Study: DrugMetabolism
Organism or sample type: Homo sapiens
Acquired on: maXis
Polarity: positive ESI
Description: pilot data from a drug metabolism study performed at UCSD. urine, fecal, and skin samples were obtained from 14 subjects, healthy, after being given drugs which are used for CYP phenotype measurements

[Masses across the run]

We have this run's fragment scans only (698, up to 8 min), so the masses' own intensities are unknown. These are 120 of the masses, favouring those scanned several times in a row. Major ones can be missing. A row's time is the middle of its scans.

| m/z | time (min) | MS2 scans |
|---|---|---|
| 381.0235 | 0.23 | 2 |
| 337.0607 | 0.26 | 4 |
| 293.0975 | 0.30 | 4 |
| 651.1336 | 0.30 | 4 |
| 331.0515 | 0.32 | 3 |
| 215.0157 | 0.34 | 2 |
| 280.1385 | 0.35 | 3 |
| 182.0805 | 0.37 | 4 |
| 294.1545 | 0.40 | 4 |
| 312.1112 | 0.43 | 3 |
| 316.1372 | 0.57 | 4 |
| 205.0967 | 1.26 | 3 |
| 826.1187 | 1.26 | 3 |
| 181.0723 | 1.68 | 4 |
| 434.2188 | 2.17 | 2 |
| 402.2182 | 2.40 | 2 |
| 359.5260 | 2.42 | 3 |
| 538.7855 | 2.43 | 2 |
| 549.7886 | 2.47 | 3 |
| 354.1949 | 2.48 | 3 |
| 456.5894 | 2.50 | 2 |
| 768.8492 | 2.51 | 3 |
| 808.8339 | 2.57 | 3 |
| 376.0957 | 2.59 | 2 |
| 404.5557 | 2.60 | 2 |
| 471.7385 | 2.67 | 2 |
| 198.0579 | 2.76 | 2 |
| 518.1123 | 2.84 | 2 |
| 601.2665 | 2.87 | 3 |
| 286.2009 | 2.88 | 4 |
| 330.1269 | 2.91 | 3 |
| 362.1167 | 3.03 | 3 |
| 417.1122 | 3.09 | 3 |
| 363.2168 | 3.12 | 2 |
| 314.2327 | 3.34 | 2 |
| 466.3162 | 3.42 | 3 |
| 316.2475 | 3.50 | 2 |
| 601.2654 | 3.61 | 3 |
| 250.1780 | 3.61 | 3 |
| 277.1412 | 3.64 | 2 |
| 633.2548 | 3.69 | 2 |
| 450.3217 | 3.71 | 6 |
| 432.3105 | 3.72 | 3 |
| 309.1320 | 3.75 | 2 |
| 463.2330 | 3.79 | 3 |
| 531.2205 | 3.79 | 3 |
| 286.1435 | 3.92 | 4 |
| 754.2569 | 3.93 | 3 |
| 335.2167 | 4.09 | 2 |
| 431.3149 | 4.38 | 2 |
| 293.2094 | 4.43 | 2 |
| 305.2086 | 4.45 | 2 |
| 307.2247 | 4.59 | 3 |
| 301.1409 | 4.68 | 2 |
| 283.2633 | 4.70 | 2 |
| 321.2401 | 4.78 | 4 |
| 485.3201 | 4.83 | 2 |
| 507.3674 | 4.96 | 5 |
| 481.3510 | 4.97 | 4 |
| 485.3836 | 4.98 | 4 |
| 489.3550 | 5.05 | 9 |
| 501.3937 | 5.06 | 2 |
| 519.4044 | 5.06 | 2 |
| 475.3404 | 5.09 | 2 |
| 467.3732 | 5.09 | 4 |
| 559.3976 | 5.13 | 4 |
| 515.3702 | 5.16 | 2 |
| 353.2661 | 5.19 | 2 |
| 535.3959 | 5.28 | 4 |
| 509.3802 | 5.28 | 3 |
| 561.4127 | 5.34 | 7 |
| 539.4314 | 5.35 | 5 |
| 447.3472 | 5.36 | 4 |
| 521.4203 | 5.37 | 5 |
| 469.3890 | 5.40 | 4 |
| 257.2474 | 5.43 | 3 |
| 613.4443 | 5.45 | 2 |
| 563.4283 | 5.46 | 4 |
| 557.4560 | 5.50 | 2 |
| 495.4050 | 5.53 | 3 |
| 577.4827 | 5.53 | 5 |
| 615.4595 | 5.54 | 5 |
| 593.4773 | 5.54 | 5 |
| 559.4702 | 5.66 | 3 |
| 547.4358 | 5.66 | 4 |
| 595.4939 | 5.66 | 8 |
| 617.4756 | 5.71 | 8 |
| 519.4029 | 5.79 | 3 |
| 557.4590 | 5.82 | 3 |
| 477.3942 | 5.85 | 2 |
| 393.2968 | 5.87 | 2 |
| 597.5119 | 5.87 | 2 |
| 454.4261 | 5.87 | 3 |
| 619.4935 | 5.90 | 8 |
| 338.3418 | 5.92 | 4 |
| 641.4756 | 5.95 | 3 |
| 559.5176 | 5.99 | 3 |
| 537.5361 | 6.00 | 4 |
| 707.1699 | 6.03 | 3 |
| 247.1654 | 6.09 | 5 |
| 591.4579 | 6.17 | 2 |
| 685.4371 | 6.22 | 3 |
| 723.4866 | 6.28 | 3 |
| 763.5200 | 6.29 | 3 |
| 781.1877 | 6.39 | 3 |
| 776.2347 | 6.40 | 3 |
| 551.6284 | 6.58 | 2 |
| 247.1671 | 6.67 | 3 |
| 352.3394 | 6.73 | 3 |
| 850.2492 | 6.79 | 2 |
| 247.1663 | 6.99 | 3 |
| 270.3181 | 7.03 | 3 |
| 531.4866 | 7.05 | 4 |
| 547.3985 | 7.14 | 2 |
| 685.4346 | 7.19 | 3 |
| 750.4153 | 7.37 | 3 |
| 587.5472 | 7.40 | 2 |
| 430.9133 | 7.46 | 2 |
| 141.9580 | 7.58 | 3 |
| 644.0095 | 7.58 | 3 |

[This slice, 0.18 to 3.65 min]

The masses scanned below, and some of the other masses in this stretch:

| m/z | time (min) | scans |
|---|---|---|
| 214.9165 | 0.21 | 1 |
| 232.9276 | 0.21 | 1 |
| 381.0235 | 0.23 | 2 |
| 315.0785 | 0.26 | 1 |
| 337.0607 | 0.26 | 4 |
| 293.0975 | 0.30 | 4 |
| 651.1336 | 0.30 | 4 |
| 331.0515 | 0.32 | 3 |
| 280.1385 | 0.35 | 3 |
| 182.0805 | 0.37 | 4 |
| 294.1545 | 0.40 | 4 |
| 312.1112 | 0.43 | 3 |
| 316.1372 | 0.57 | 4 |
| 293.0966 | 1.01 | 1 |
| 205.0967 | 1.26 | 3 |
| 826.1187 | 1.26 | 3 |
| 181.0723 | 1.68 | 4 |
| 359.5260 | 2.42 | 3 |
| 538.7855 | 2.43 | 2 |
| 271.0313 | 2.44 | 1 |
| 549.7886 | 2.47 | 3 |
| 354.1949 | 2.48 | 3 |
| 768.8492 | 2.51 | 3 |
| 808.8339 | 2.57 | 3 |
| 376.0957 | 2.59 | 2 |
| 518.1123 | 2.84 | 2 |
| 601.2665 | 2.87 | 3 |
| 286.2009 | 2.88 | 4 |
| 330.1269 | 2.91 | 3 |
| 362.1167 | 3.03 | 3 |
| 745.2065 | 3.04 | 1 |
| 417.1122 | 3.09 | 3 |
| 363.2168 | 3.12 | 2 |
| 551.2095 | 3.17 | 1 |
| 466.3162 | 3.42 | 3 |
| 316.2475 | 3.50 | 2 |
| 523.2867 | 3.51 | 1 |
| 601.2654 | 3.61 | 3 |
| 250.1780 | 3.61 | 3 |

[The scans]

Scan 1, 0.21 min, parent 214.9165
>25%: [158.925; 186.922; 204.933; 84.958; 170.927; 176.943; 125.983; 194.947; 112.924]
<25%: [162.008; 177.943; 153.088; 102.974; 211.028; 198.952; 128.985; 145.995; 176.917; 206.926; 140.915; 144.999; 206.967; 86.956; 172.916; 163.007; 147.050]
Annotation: Likely inorganic or metal-containing ion.

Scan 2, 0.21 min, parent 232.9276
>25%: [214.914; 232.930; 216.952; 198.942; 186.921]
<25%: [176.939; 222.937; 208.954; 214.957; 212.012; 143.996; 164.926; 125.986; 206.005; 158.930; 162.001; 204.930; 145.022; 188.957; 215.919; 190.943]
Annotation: Likely inorganic or metal-containing ion. A better scan would help confirm this.

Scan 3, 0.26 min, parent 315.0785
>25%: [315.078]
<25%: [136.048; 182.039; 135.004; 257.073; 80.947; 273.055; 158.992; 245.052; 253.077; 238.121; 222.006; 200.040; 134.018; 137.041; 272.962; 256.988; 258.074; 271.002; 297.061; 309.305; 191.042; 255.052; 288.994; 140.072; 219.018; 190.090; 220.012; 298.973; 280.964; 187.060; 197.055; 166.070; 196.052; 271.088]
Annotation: [M+Na]+ of C10H16N2O8, probably EDTA, O=C(O)CN(CCN(CC(=O)O)CC(=O)O)CC(=O)O. This ion alone may not settle the call.
Peak assignments: 315.078 = precursor; 273.055 = C9H14NaO8+ (CH2N2 lost); 271.088 = C9H16N2NaO6+ (CO2 lost); 257.073 = C8H14N2NaO6+ (C2H2O2 lost); 253.077 = C9H14N2NaO5+ (CH2O3 lost); 200.040 = C4H10NO8+ (C6H6NNa lost); 191.042 = C7H8N2NaO3+ (C3H8O5 lost); 187.060 = C8H11O5+ (C2H5N2NaO3 lost); 166.070 = C5H12NO5+ (C5H4NNaO3 lost); 158.992 = C5H3O6+ (C5H13N2NaO2 lost); 140.072 = C7H10NO2+ (C3H6NNaO6 lost)

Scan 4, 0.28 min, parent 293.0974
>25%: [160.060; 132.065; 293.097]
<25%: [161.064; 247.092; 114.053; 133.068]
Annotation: Elutes with scan 3, and together they fit one molecule, C10H16N2O8, as [M+Na]+ there and [M+H]+ here. C10H16N2O8, seen as [M+H]+; assigned to EDTA, O=C(O)CN(CCN(CC(=O)O)CC(=O)O)CC(=O)O. Class: Carboxylic acids and derivatives.
Chance of each structure for C10H16N2O8 [M+H]+: EDTA, O=C(O)CN(CCN(CC(=O)O)CC(=O)O)CC(=O)O 94%; not listed 6%
Peak assignments: 293.097 = precursor; 247.092 = C9H15N2O6+ (CH2O2 lost); 160.060 = C6H10NO4+ from *CCN(CC(=O)O)CC(=O)O; 132.065 = C5H10NO3+ (C5H7NO5 lost)

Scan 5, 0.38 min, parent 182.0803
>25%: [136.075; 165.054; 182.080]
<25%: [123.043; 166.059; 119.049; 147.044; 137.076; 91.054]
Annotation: C9H11NO3, seen as [M+H]+. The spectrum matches Tyrosine, NC(Cc1ccc(O)cc1)C(=O)O (MSI level 2). Stereochemistry is not determined.
Peak assignments: 182.080 = precursor; 165.054 = C9H9O3+ (NH3 lost); 147.044 = C9H7O2+ (H2O + NH3 lost); 136.075 = C8H10NO+ (CH2O2 lost); 123.043 = C7H7O2+ (C2H5NO lost); 119.049 = C8H7O+ (CH5NO2 lost)

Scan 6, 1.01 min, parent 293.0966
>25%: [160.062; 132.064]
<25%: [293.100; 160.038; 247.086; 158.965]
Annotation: EDTA, O=C(O)CN(CCN(CC(=O)O)CC(=O)O)CC(=O)O or a close isomer (C10H16N2O8, [M+H]+).
Chance of each structure for C10H16N2O8 [M+H]+: EDTA, O=C(O)CN(CCN(CC(=O)O)CC(=O)O)CC(=O)O 46%; not listed 54%
Peak assignments: 293.100 = precursor; 160.062 = C6H10NO4+ (C4H7NO4 lost); 160.038 = C9H6NO2+

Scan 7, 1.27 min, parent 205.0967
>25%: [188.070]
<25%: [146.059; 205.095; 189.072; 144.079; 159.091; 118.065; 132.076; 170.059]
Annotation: Putatively Tryptophan (C11H12N2O2, [M+H]+): NC(Cc1c[nH]c2ccccc12)C(=O)O Alternative with the same formula: O=C(O)CNCc1c[nH]c2ccccc12.
Peak assignments: 205.095 = precursor; 188.070 = C11H10NO2+ (NH3 lost); 170.059 = C11H8NO+ (H2O + NH3 lost); 159.091 = C10H11N2+ (CH2O2 lost); 146.059 = C9H8NO+ (C2H5NO lost); 144.079 = C10H10N+ (CH3NO2 lost); 118.065 = C8H8N+ (C3H5NO2 lost)

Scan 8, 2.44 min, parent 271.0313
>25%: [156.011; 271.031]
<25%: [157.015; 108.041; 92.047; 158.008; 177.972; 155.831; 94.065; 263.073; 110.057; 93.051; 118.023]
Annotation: sulfamethizole, C9H10N4O2S2, [M+H]+, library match (level 2). SMILES Cc1nnc(NS(=O)(=O)c2ccc(N)cc2)s1.
Peak assignments: 271.031 = precursor; 158.008 = C6H8NS2+ (C3H3N3O2 lost); 156.011 = C6H6NO2S+ from *S(=O)(=O)c1ccc(N)cc1

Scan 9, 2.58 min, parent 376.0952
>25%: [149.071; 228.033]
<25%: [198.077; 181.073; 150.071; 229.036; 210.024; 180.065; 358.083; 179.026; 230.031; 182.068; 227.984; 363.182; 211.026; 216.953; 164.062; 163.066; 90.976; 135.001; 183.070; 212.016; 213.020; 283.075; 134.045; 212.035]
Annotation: Level 2: C17H17N3O5S | [M+H]+ | COc1ccc2[nH]c(S(=O)Cc3ncc(C(=O)O)c(OC)c3C)nc2c1.
Peak assignments: 358.083 = C17H16N3O4S+ (H2O lost); 228.033 = C9H10NO4S+ from *S(=O)Cc1ncc(C(=O)O)c(OC)c1C; 198.077 = C9H12NO4+ (C8H6N2OS lost); 180.065 = C9H10NO3+ from *Cc1ncc(C(=O)O)c(OC)c1C; 179.026 = C8H7N2OS+ (C9H11NO4 lost); 149.071 = C8H9N2O+ from *c1nc2cc(OC)ccc2[nH]1; 134.045 = C4H8NO4+

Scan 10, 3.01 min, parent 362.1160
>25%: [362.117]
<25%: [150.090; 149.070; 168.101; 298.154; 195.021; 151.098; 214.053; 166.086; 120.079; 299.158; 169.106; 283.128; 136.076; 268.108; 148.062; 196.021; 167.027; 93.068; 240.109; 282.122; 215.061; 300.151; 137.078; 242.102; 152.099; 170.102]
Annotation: Level 3: C17H19N3O4S | [M+H]+ | Omeprazole sulfone or isomer | COc1ccc2[nH]c(S(=O)(=O)Cc3ncc(C)c(OC)c3C)nc2c1.
Peak assignments: 362.117 = precursor; 298.154 = C17H20N3O2+ (O2S lost); 214.053 = C9H12NO3S+ (C8H8N2O lost); 168.101 = C9H14NO2+ (C8H6N2O2S lost); 166.086 = C9H12NO2+ (C8H8N2O2S lost); 150.090 = C9H12NO+; 149.070 = C8H9N2O+; 136.076 = C8H10NO+; 93.068 = C7H9+

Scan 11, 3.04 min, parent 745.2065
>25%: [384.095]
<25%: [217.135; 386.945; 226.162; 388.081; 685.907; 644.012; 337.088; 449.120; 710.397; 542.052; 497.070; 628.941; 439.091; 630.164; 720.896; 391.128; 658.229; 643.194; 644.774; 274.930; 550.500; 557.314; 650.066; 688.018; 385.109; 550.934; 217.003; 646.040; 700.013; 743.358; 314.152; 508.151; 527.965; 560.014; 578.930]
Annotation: Appears at about the same time as scan 10, and together they fit one molecule, C17H19N3O4S, as [M+H]+ there and [2M+Na]+ here. [2M+Na]+ of C17H19N3O4S, probably Omeprazole sulfone, COc1ccc2nc(S(=O)(=O)Cc3ncc(C)c(OC)c3C)[nH]c2c1. This ion alone may not settle the call.
Peak assignments: 560.014 = C24H15N3NaO8S2+ (C10H23N3 lost); 542.052 = C24H17N5NaO5S2+

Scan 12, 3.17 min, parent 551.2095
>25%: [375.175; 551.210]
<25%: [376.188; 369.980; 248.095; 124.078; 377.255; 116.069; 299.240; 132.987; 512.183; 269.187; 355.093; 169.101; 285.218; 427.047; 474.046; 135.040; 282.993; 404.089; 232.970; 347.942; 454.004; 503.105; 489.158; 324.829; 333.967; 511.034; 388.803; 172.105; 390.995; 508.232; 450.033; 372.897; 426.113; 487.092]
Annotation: Best ion formula, uncertain: C25H36NaO12+.
Peak assignments: 551.210 = precursor; 375.175 = C19H28NaO6+ (C6H8O6 lost); 299.240 = C21H31O+; 169.101 = C13H13+; 135.040 = C6H8NaO2+

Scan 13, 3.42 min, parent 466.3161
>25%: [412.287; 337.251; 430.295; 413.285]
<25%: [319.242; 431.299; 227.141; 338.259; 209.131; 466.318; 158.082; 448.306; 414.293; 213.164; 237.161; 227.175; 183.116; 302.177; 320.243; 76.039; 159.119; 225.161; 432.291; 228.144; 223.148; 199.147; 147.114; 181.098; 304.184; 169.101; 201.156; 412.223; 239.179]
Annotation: Level 2: glycocholic acid | C26H43NO6 | [M+H]+ | C1(O)CCC2(C)C(C1)CC(O)C1C2CC(O)C2(C)C(C(C)CCC(=O)NCC(=O)O)CCC12.
Peak assignments: 466.318 = precursor; 448.306 = C26H42NO5+ (H2O lost); 430.295 = C26H40NO4+ (2 H2O lost); 412.287 = C26H38NO3+ (3 H2O lost); 337.251 = C24H33O+; 319.242 = C24H31+; 239.179 = C18H23+; 227.141 = C16H19O+; 225.161 = C17H21+; 223.148 = C17H19+; 213.164 = C16H21+; 209.131 = C16H17+; 199.147 = C15H19+; 183.116 = C14H15+; 169.101 = C13H13+; 158.082 = C7H12NO3+ from *C(C)CCC(=O)NCC(=O)O

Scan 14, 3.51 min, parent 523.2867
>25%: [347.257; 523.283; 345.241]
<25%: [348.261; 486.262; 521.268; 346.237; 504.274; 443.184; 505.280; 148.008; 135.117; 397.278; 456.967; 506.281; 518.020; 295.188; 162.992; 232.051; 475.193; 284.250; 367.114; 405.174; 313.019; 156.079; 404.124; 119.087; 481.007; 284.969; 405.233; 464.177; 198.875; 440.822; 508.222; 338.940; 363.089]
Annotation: Mass differences fit C6H8O6 to 347.257. Small ions: 135.117 C10H15+.

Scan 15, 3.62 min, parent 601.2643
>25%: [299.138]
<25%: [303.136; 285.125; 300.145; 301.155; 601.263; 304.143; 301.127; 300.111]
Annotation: The ion is C33H37N4O7+.
Peak assignments: 601.263 = precursor; 304.143 = C19H18N3O+; 301.155 = C17H21N2O3+; 299.138 = C17H19N2O3+

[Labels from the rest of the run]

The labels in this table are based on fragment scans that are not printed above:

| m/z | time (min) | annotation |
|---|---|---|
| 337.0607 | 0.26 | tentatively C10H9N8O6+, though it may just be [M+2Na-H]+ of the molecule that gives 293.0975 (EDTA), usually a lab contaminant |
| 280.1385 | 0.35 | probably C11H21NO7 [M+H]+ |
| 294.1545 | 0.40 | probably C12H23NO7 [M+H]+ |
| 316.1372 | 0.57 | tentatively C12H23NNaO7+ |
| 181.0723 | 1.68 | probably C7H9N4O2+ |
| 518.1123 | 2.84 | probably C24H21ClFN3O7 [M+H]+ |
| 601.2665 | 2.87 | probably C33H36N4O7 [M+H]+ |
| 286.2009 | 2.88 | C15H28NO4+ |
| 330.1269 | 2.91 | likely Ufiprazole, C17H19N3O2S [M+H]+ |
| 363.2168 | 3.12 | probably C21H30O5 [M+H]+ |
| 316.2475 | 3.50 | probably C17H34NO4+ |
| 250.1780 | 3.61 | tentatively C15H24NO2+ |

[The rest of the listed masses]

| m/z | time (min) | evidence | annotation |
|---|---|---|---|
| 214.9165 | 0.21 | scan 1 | probably an inorganic or metal-containing ion |
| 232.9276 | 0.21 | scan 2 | probably an inorganic or metal-containing ion |
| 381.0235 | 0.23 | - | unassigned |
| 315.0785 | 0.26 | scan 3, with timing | probably [M+Na]+ of the molecule that gives 293.0975 (EDTA), usually a lab contaminant |
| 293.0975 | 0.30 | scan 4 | EDTA, C10H16N2O8 [M+H]+, usually a lab contaminant |
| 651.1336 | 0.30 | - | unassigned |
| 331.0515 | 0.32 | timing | probably [M+K]+ of the molecule that gives 293.0975 (EDTA), usually a lab contaminant |
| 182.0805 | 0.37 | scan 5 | putatively Tyrosine, C9H11NO3 [M+H]+ |
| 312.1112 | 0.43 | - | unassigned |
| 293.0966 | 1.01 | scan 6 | EDTA or an isomer, C10H16N2O8 [M+H]+, usually a lab contaminant |
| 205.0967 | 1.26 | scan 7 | putatively Tryptophan or an isomer, C11H12N2O2 [M+H]+ |
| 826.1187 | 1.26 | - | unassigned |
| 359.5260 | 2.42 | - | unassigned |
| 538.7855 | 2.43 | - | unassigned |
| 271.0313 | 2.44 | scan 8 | putatively sulfamethizole, C9H10N4O2S2 [M+H]+, often an added standard |
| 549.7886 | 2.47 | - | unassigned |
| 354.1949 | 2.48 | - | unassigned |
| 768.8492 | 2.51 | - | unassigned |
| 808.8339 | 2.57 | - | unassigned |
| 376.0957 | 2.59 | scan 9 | putatively COc1ccc2[nH]c(S(=O)Cc3ncc(C(=O)O)c(OC)c3C)nc2c1, C17H17N3O5S [M+H]+ |
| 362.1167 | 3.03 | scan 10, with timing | probably [M+H]+ of the molecule that gives 745.2065 (likely Omeprazole sulfone) |
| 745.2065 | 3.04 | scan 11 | likely Omeprazole sulfone, C17H19N3O4S [2M+Na]+ |
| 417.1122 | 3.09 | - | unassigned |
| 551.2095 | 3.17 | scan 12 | tentatively C25H36NaO12+ |
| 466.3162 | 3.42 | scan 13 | putatively glycocholic acid, C26H43NO6 [M+H]+ |
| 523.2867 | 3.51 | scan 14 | unassigned |
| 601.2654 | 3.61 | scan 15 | C33H37N4O7+ |

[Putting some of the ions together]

- At 0.30 min, 3 masses probably come from one molecule, EDTA (C10H16N2O8), usually a lab contaminant: 293.0975 [M+H]+, 315.0785 [M+Na]+ and 331.0515 [M+K]+.
- At 3.04 min, 2 masses probably come from one molecule, likely Omeprazole sulfone (C17H19N3O4S): 745.2065 [2M+Na]+ and 362.1167 [M+H]+.